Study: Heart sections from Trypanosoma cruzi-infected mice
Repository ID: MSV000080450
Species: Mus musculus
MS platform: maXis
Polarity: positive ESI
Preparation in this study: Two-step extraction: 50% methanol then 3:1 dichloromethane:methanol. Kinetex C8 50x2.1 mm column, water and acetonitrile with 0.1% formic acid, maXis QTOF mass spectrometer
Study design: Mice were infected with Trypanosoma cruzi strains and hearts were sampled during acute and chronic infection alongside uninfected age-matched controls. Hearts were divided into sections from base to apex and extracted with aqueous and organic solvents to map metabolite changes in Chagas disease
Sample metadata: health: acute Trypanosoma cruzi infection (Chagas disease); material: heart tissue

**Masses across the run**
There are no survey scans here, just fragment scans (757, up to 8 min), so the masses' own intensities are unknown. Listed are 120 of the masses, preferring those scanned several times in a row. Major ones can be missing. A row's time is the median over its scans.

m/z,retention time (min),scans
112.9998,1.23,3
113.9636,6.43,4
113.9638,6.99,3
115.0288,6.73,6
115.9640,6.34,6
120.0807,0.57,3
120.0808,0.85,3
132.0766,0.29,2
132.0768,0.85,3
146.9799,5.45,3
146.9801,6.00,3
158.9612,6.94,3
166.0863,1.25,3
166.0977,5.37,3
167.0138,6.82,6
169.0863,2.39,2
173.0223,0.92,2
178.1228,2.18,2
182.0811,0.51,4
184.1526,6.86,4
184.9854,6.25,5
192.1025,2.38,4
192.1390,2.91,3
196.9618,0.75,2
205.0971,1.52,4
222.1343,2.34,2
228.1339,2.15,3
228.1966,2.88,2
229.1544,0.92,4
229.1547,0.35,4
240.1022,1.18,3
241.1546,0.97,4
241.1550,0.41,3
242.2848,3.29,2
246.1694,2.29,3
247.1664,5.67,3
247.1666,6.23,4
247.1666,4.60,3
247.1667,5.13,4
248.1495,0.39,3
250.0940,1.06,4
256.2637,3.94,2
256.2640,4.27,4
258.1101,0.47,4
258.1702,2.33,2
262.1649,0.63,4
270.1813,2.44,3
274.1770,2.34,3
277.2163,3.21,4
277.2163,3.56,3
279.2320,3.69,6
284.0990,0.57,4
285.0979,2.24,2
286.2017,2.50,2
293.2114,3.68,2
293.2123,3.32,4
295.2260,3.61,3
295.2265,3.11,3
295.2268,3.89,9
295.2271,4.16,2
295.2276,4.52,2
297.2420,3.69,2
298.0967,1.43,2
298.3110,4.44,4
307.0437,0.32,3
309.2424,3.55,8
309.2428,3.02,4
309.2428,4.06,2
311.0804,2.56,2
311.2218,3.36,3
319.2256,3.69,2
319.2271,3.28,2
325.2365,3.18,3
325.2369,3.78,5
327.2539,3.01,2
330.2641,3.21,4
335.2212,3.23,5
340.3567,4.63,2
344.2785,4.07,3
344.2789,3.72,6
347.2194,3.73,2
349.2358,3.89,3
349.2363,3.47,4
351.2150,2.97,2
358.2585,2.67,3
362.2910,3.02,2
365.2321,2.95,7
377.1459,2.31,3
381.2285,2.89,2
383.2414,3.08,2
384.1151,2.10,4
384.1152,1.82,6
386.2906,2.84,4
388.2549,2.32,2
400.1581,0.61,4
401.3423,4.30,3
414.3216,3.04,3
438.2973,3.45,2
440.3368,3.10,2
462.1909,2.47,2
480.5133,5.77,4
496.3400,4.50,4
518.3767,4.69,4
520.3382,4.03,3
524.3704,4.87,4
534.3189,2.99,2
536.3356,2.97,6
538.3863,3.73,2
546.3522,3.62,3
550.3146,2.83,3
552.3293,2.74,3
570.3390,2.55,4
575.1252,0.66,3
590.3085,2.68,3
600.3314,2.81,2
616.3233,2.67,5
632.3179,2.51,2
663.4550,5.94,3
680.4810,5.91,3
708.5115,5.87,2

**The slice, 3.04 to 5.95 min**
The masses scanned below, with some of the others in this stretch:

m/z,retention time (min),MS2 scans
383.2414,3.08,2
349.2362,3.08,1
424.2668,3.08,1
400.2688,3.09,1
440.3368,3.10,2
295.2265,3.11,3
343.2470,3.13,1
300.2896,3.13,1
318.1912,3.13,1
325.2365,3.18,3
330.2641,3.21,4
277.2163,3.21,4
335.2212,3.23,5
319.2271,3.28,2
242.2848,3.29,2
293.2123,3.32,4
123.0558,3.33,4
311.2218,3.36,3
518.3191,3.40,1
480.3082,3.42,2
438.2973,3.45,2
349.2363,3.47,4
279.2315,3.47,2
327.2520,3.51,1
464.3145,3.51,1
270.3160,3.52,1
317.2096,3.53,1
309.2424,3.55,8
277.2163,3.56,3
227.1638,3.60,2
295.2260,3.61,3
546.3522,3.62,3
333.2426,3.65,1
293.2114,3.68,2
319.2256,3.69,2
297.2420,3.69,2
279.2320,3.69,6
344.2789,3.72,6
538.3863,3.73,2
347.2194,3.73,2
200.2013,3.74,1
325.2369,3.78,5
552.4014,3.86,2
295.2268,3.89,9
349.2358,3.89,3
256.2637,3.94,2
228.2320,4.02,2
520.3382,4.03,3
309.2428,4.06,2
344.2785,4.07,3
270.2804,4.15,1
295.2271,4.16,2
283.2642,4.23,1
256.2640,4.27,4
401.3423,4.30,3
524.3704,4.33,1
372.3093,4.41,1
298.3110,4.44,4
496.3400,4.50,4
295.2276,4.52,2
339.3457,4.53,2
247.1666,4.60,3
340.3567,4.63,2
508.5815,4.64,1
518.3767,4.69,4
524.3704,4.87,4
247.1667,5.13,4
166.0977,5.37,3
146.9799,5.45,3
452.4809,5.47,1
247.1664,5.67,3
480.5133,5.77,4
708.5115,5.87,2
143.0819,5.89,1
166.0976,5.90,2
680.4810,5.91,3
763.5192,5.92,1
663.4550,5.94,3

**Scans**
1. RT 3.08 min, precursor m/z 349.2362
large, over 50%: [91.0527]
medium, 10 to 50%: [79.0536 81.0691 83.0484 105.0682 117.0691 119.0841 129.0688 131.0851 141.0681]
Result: The ion is C21H33O4+.
Peak formulas, by exact mass:
  79.0536 C6H7+
  81.0691 C6H9+
  83.0484 C5H7O+
  117.0691 C9H9+
  129.0688 C10H9+
  131.0851 C10H11+

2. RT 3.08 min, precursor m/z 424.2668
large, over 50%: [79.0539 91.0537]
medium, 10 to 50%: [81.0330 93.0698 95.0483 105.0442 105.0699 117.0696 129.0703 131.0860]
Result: Tentative composition C23H38NO6+.
Peak formulas, by exact mass:
  79.0539 C6H7+
  81.0330 C5H5O+
  91.0537 C7H7+
  93.0698 C7H9+
  95.0483 C6H7O+
  105.0699 C8H9+
  117.0696 C9H9+
  129.0703 C10H9+
  131.0860 C10H11+

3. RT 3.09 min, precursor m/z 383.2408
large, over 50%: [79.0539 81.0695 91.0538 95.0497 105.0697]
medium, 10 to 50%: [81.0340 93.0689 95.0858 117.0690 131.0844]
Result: Tentative composition C21H35O6+.
Peak formulas, by exact mass:
  79.0539 C6H7+
  81.0340 C5H5O+
  81.0695 C6H9+
  91.0538 C7H7+
  93.0689 C7H9+
  95.0497 C6H7O+
  95.0858 C7H11+
  105.0697 C8H9+
  117.0690 C9H9+
  131.0844 C10H11+

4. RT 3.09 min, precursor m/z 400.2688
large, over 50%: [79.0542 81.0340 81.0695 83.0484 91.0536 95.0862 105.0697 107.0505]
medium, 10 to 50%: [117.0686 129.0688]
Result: Tentative composition C21H38NO6+.
Peak formulas, by exact mass:
  79.0542 C6H7+
  81.0340 C5H5O+
  81.0695 C6H9+
  83.0484 C5H7O+
  91.0536 C7H7+
  95.0862 C7H11+
  105.0697 C8H9+
  117.0686 C9H9+
  129.0688 C10H9+

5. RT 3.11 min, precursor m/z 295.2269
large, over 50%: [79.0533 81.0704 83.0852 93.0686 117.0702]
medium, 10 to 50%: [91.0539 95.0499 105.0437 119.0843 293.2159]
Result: The ion is C18H31O3+.
Peak formulas, by exact mass:
  79.0533 C6H7+
  81.0704 C6H9+
  83.0852 C6H11+
  91.0539 C7H7+
  93.0686 C7H9+
  95.0499 C6H7O+
  117.0702 C9H9+
  119.0843 C9H11+

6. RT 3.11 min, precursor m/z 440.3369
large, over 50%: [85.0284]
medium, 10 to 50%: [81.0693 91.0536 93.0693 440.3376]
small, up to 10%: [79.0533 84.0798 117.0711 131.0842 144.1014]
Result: CAR 18:2;O, C25H45NO5, [M+H]+; acylcarnitine by its class-specific fragments.
Peak formulas, by exact mass:
  79.0533 C6H7+
  81.0693 C6H9+
  84.0798 C5H10N+
  85.0284 C4H5O2+
  91.0536 C7H7+
  93.0693 C7H9+
  117.0711 C9H9+
  131.0842 C10H11+
  144.1014 C7H14NO2+
  440.3376 C25H46NO5+ (precursor)

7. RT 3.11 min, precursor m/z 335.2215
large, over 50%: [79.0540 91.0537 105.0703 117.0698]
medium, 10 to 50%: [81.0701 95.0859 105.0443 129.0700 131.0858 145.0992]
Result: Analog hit: 13,14-dihydro-15-keto Prostaglandin D1 | CCCCCC(=O)CCC1C(=O)CC(O)C1CCCCCCC(=O)O | [M+H-H2O]+ | delta -2.0157 | -H2. That gives C20H31O4+. Treat the relationship as a lead only.
Peak formulas, by exact mass:
  79.0540 C6H7+
  81.0701 C6H9+
  91.0537 C7H7+
  95.0859 C7H11+
  105.0703 C8H9+
  117.0698 C9H9+
  129.0700 C10H9+
  131.0858 C10H11+

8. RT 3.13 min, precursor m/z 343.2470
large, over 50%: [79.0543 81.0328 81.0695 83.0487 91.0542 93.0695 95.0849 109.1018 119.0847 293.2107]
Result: Likely formula C19H34O5 ([M+H]+, ion C19H35O5+).
Peak formulas, by exact mass:
  79.0543 C6H7+
  81.0328 C5H5O+
  81.0695 C6H9+
  83.0487 C5H7O+
  91.0542 C7H7+
  93.0695 C7H9+
  95.0849 C7H11+
  109.1018 C8H13+
  119.0847 C9H11+
  293.2107 C18H29O3+

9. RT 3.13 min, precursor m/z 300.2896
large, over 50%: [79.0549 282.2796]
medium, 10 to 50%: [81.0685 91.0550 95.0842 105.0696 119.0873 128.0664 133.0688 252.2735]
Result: The ion is C18H38NO2+.

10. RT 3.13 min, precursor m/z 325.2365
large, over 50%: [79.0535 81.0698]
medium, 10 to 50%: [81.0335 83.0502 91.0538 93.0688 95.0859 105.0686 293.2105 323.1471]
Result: Elutes with scan 8, and the two masses fit one molecule, C19H34O5, as [M+H]+ there and [M+H-H2O]+ here. That would make the ion C19H33O4+.
Peak formulas, by exact mass:
  79.0535 C6H7+
  81.0335 C5H5O+
  81.0698 C6H9+
  83.0502 C5H7O+
  91.0538 C7H7+
  93.0688 C7H9+
  95.0859 C7H11+
  105.0686 C8H9+
  293.2105 C18H29O3+

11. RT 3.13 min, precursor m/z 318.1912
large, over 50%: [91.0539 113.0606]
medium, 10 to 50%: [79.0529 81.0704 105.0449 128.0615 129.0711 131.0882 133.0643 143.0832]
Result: Tentative composition C15H28NO6+. This scan alone may not settle the call.

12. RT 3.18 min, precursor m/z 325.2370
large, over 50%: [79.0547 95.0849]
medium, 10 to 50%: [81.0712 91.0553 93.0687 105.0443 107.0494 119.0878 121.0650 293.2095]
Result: Comes out with scan 8, and the two masses fit one molecule, C19H34O5, as [M+H]+ there and [M+H-H2O]+ here. The ion is then C19H33O4+.
Peak formulas, by exact mass:
  79.0547 C6H7+
  91.0553 C7H7+
  93.0687 C7H9+
  95.0849 C7H11+
  107.0494 C7H7O+
  121.0650 C8H9O+
  293.2095 C18H29O3+

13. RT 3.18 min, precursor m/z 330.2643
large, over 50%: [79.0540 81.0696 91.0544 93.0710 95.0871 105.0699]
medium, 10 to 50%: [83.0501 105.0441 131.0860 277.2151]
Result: Likely formula C18H32O4 ([M+NH4]+, ion C18H36NO4+).
Peak formulas, by exact mass:
  79.0540 C6H7+
  81.0696 C6H9+
  83.0501 C5H7O+
  91.0544 C7H7+
  93.0710 C7H9+
  105.0699 C8H9+
  131.0860 C10H11+
  277.2151 C18H29O2+

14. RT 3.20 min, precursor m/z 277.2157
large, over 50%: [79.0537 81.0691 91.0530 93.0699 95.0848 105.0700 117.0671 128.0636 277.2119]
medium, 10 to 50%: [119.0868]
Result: Appears at about the same time as scan 13, and together they fit one molecule, C18H32O4, as [M+NH4]+ there and [M+H-2H2O]+ here. From this scan alone: Fragments with one fitting formula: 105.0700 C8H9+, 93.0699 C7H9+.

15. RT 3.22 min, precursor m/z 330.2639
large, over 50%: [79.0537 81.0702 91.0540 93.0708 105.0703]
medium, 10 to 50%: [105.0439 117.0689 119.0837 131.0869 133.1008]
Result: Likely formula C18H32O4 ([M+NH4]+, ion C18H36NO4+).
Peak formulas, by exact mass:
  79.0537 C6H7+
  81.0702 C6H9+
  91.0540 C7H7+
  93.0708 C7H9+
  105.0703 C8H9+
  117.0689 C9H9+
  133.1008 C10H13+

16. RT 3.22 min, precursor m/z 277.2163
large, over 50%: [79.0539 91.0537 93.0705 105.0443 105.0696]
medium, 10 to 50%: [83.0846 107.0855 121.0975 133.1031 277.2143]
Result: Appears at about the same time as scan 13, and the two masses fit one molecule, C18H32O4, as [M+NH4]+ there and [M+H-2H2O]+ here. That would make the ion C18H29O2+.
Peak formulas, by exact mass:
  79.0539 C6H7+
  83.0846 C6H11+
  91.0537 C7H7+
  93.0705 C7H9+
  105.0696 C8H9+
  107.0855 C8H11+
  277.2143 C18H29O2+ (precursor)

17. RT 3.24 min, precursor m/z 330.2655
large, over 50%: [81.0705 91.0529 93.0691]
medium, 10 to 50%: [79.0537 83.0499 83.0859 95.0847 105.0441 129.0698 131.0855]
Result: Likely formula C18H32O4 ([M+NH4]+, ion C18H36NO4+).
Peak formulas, by exact mass:
  79.0537 C6H7+
  81.0705 C6H9+
  83.0499 C5H7O+
  83.0859 C6H11+
  91.0529 C7H7+
  93.0691 C7H9+
  95.0847 C7H11+
  129.0698 C10H9+
  131.0855 C10H11+

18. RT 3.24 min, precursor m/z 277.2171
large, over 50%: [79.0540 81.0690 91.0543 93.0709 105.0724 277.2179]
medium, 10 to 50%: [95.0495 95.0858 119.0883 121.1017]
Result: Elutes with scan 13, and the two masses fit one molecule, C18H32O4, as [M+NH4]+ there and [M+H-2H2O]+ here. So this ion is probably C18H29O2+.
Peak formulas, by exact mass:
  79.0540 C6H7+
  81.0690 C6H9+
  91.0543 C7H7+
  93.0709 C7H9+
  95.0495 C6H7O+
  95.0858 C7H11+
  121.1017 C9H13+
  277.2179 C18H29O2+ (precursor)

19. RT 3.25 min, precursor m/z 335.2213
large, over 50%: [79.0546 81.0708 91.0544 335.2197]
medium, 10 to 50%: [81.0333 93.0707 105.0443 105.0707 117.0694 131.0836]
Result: Comes out with scan 13, and together they fit one molecule, C18H32O4, as [M+NH4]+ there and [M+Na]+ here. From this scan alone: The ion is C20H31O4+.
Peak formulas, by exact mass:
  79.0546 C6H7+
  81.0333 C5H5O+
  81.0708 C6H9+
  91.0544 C7H7+
  93.0707 C7H9+
  105.0707 C8H9+
  117.0694 C9H9+
  335.2197 C20H31O4+ (precursor)

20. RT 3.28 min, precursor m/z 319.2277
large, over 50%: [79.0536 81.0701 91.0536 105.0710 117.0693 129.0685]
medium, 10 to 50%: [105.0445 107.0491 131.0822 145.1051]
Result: The ion is C20H31O3+.
Peak formulas, by exact mass:
  79.0536 C6H7+
  81.0701 C6H9+
  91.0536 C7H7+
  105.0710 C8H9+
  107.0491 C7H7O+
  117.0693 C9H9+

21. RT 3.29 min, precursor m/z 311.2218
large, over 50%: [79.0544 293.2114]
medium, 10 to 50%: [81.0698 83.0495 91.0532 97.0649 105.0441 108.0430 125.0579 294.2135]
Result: The ion is C18H31O4+.
Peak formulas, by exact mass:
  79.0544 C6H7+
  81.0698 C6H9+
  83.0495 C5H7O+
  91.0532 C7H7+
  97.0649 C6H9O+
  293.2114 C18H29O3+

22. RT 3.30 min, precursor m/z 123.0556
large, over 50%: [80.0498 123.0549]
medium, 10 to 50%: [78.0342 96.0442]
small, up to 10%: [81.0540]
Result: The ion is C6H7N2O+.
Peak formulas, by exact mass:
  78.0342 C5H4N+
  80.0498 C5H6N+
  96.0442 C5H6NO+
  123.0549 C6H7N2O+ (precursor)

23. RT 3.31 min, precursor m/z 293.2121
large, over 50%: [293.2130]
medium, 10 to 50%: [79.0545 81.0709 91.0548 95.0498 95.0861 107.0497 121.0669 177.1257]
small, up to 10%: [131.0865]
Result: The ion is C18H29O3+.
Peak formulas, by exact mass:
  79.0545 C6H7+
  81.0709 C6H9+
  91.0548 C7H7+
  95.0498 C6H7O+
  95.0861 C7H11+
  107.0497 C7H7O+
  131.0865 C10H11+
  293.2130 C18H29O3+ (precursor)
Structure candidates for C18H28O3 [M+H]+, most likely first:
  FA 18:4+1O, CCC=CCC1C(=O)C=CC1CCCCCCCC(=O)O 0.15
  other 0.85

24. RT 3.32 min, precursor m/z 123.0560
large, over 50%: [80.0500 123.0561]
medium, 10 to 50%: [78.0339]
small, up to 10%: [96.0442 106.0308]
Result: C6H6N2O, seen as [M+H]+; assigned to Nicotinamide, NC(=O)c1cccnc1.
Peak formulas, by exact mass:
  78.0339 C5H4N+
  80.0500 C5H6N+
  96.0442 C5H6NO+
  123.0561 C6H7N2O+ (precursor)
Structure candidates for C6H6N2O [M+H]+, most likely first:
  Nicotinamide, NC(=O)c1cccnc1 0.91
  other 0.09

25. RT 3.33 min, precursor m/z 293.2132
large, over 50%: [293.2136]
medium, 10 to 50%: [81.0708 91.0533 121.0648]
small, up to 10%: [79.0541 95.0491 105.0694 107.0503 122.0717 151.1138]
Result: The ion is C18H29O3+.
Peak formulas, by exact mass:
  79.0541 C6H7+
  81.0708 C6H9+
  91.0533 C7H7+
  95.0491 C6H7O+
  105.0694 C8H9+
  107.0503 C7H7O+
  121.0648 C8H9O+
  293.2136 C18H29O3+ (precursor)
Structure candidates for C18H28O3 [M+H]+, most likely first:
  FA 18:4+1O, CCC=CCC1C(=O)C=CC1CCCCCCCC(=O)O 0.15
  other 0.85

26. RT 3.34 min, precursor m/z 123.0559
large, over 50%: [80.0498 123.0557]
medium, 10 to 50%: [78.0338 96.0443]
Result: C6H6N2O, seen as [M+H]+; assigned to Nicotinamide, NC(=O)c1cccnc1. Class: Pyridines and derivatives.
Peak formulas, by exact mass:
  78.0338 C5H4N+
  80.0498 C5H6N+
  96.0443 C5H6NO+
  123.0557 C6H7N2O+ (precursor)
Structure candidates for C6H6N2O [M+H]+, most likely first:
  Nicotinamide, NC(=O)c1cccnc1 0.91
  other 0.09

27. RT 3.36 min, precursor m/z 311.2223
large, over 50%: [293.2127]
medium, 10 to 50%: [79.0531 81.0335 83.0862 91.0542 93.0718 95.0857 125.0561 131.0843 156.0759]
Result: The ion is C18H31O4+.
Peak formulas, by exact mass:
  79.0531 C6H7+
  81.0335 C5H5O+
  83.0862 C6H11+
  91.0542 C7H7+
  95.0857 C7H11+
  131.0843 C10H11+
  293.2127 C18H29O3+

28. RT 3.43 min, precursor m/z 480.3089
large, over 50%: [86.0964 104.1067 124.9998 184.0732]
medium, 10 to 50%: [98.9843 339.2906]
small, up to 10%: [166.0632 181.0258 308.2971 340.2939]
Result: The ion is C23H47NO7P+. Class: Glycerophospholipids.
Peak formulas, by exact mass:
  86.0964 C5H12N+
  98.9843 H4O4P+
  104.1067 C5H14NO+
  124.9998 C2H6O4P+
  166.0632 C5H13NO3P+
  181.0258 C5H10O5P+
  184.0732 C5H15NO4P+
  308.2971 C20H38NO+
  339.2906 C21H39O3+

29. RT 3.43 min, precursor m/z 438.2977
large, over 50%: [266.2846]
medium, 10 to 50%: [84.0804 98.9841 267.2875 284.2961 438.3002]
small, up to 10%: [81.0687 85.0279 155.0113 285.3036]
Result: Tentative: LPE O-16:1 (C21H44NO6P, [M+H]+).
Peak formulas, by exact mass:
  81.0687 C6H9+
  84.0804 C5H10N+
  98.9841 H4O4P+
  155.0113 C3H8O5P+
  266.2846 C18H36N+
  284.2961 C18H38NO+
  438.3002 C21H45NO6P+ (precursor)

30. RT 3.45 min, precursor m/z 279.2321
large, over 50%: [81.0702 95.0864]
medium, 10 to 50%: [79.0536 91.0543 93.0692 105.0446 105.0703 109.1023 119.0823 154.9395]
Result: The ion is C18H31O2+.
Peak formulas, by exact mass:
  79.0536 C6H7+
  81.0702 C6H9+
  91.0543 C7H7+
  93.0692 C7H9+
  95.0864 C7H11+
  105.0703 C8H9+
  109.1023 C8H13+

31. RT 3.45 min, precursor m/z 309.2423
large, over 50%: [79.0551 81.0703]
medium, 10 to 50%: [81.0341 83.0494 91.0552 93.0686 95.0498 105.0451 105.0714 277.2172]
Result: The ion is C19H33O3+. Class: Fatty Acyls.
Peak formulas, by exact mass:
  79.0551 C6H7+
  81.0341 C5H5O+
  81.0703 C6H9+
  83.0494 C5H7O+
  91.0552 C7H7+
  93.0686 C7H9+
  95.0498 C6H7O+
  277.2172 C18H29O2+

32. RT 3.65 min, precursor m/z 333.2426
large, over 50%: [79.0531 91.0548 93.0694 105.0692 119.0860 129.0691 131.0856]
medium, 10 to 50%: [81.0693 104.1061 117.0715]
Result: The ion is C21H33O3+.

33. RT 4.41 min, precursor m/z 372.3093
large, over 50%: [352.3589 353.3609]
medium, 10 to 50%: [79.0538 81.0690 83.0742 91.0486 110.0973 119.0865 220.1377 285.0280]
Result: Tentative composition C21H42NO4+. The call may need more than this one scan. Much of the strong signal is not assigned to this ion.

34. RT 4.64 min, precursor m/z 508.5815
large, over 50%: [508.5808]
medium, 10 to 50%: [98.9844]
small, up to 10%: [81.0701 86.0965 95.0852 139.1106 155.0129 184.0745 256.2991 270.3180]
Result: Fragments with one fitting formula: 95.0852 C7H11+, 86.0965 C5H12N+, 81.0701 C6H9+.

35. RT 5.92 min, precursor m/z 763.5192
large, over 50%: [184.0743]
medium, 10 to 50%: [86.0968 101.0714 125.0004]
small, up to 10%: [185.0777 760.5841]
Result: Fragments with one fitting formula: 101.0714 C4H9N2O+, 86.0968 C5H12N+.

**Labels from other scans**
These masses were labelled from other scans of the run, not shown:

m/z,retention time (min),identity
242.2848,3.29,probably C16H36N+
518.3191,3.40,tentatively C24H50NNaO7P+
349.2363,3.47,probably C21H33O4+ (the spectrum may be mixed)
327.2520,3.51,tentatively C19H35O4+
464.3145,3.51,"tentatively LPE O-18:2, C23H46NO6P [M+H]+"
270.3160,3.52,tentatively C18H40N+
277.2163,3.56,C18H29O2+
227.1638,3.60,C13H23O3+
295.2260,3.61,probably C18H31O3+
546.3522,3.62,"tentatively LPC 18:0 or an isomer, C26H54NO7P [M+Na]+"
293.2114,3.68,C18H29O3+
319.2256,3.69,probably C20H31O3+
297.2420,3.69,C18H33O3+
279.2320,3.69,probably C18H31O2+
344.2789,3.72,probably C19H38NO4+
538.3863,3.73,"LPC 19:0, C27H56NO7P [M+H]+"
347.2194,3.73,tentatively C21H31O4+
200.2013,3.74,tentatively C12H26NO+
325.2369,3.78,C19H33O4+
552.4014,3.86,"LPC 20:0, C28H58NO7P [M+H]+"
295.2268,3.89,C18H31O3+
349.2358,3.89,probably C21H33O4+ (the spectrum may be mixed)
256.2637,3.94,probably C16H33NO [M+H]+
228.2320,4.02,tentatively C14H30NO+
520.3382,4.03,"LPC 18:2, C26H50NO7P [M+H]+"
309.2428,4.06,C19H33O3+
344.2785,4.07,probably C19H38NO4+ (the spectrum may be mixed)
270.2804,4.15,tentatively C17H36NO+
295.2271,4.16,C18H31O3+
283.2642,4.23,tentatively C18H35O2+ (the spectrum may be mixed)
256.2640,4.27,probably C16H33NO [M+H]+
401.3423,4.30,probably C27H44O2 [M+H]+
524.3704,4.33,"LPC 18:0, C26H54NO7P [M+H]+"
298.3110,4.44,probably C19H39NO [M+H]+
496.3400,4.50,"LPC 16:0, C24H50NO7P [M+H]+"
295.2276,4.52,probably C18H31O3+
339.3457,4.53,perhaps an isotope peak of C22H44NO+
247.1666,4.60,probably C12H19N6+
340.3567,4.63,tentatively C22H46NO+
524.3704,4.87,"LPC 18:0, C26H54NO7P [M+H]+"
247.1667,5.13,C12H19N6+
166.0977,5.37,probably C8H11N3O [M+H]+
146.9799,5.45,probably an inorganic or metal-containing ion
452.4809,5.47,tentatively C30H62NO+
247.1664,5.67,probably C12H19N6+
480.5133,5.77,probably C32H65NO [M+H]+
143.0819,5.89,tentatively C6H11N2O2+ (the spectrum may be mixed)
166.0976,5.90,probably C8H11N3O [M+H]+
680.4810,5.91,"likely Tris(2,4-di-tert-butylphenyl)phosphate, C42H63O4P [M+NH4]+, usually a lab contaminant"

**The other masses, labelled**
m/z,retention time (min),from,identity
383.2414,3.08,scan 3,tentatively C21H35O6+
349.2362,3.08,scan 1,C21H33O4+
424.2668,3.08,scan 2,tentatively C23H38NO6+
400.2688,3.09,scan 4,tentatively C21H38NO6+
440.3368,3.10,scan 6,"CAR 18:2;O, C25H45NO5 [M+H]+"
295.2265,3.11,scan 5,C18H31O3+
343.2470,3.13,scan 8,probably C19H34O5 [M+H]+
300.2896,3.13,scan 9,probably C18H38NO2+
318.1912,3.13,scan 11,tentatively C15H28NO6+
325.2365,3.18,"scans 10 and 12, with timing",probably [M+H-H2O]+ of the molecule that gives 343.2470 (C19H34O5)
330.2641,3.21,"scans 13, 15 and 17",probably C18H32O4 [M+NH4]+
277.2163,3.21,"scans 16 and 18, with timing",probably [M+H-2H2O]+ of the molecule that gives 330.2641 (C18H32O4)
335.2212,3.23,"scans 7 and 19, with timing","C20H31O4+, though it may just be [M+Na]+ of the molecule that gives 330.2641 (C18H32O4)"
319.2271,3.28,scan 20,C20H31O3+
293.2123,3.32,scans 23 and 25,C18H29O3+
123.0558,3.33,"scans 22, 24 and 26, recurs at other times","Nicotinamide, C6H6N2O [M+H]+ (perhaps background, or a peak's tail)"
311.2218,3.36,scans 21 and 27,C18H31O4+
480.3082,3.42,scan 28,C23H47NO7P+
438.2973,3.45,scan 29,"tentatively LPE O-16:1 or an isomer, C21H44NO6P [M+H]+"
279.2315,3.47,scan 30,C18H31O2+
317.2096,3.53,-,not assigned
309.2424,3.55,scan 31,C19H33O3+
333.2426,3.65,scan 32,probably C21H33O3+
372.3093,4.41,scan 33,tentatively C21H42NO4+ (the spectrum may be mixed)
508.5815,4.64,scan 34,not assigned
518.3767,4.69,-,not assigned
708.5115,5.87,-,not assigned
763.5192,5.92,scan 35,not assigned
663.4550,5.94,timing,"probably [M+H]+ of the molecule that gives 680.4810 (likely Tris(2,4-di-tert-butylphenyl)phosphate), usually a lab contaminant"

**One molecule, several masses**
- At 3.13 min, 2 masses probably come from one molecule, C19H34O5: 343.2470 [M+H]+ and 325.2365 [M+H-H2O]+.
- At 3.21 min, 2 masses probably come from one molecule, C18H32O4: 330.2641 [M+NH4]+ and 277.2163 [M+H-2H2O]+.
- At 5.91 min, 2 masses probably come from one molecule, likely Tris(2,4-di-tert-butylphenyl)phosphate (C42H63O4P), usually a lab contaminant: 680.4810 [M+NH4]+ and 663.4550 [M+H]+.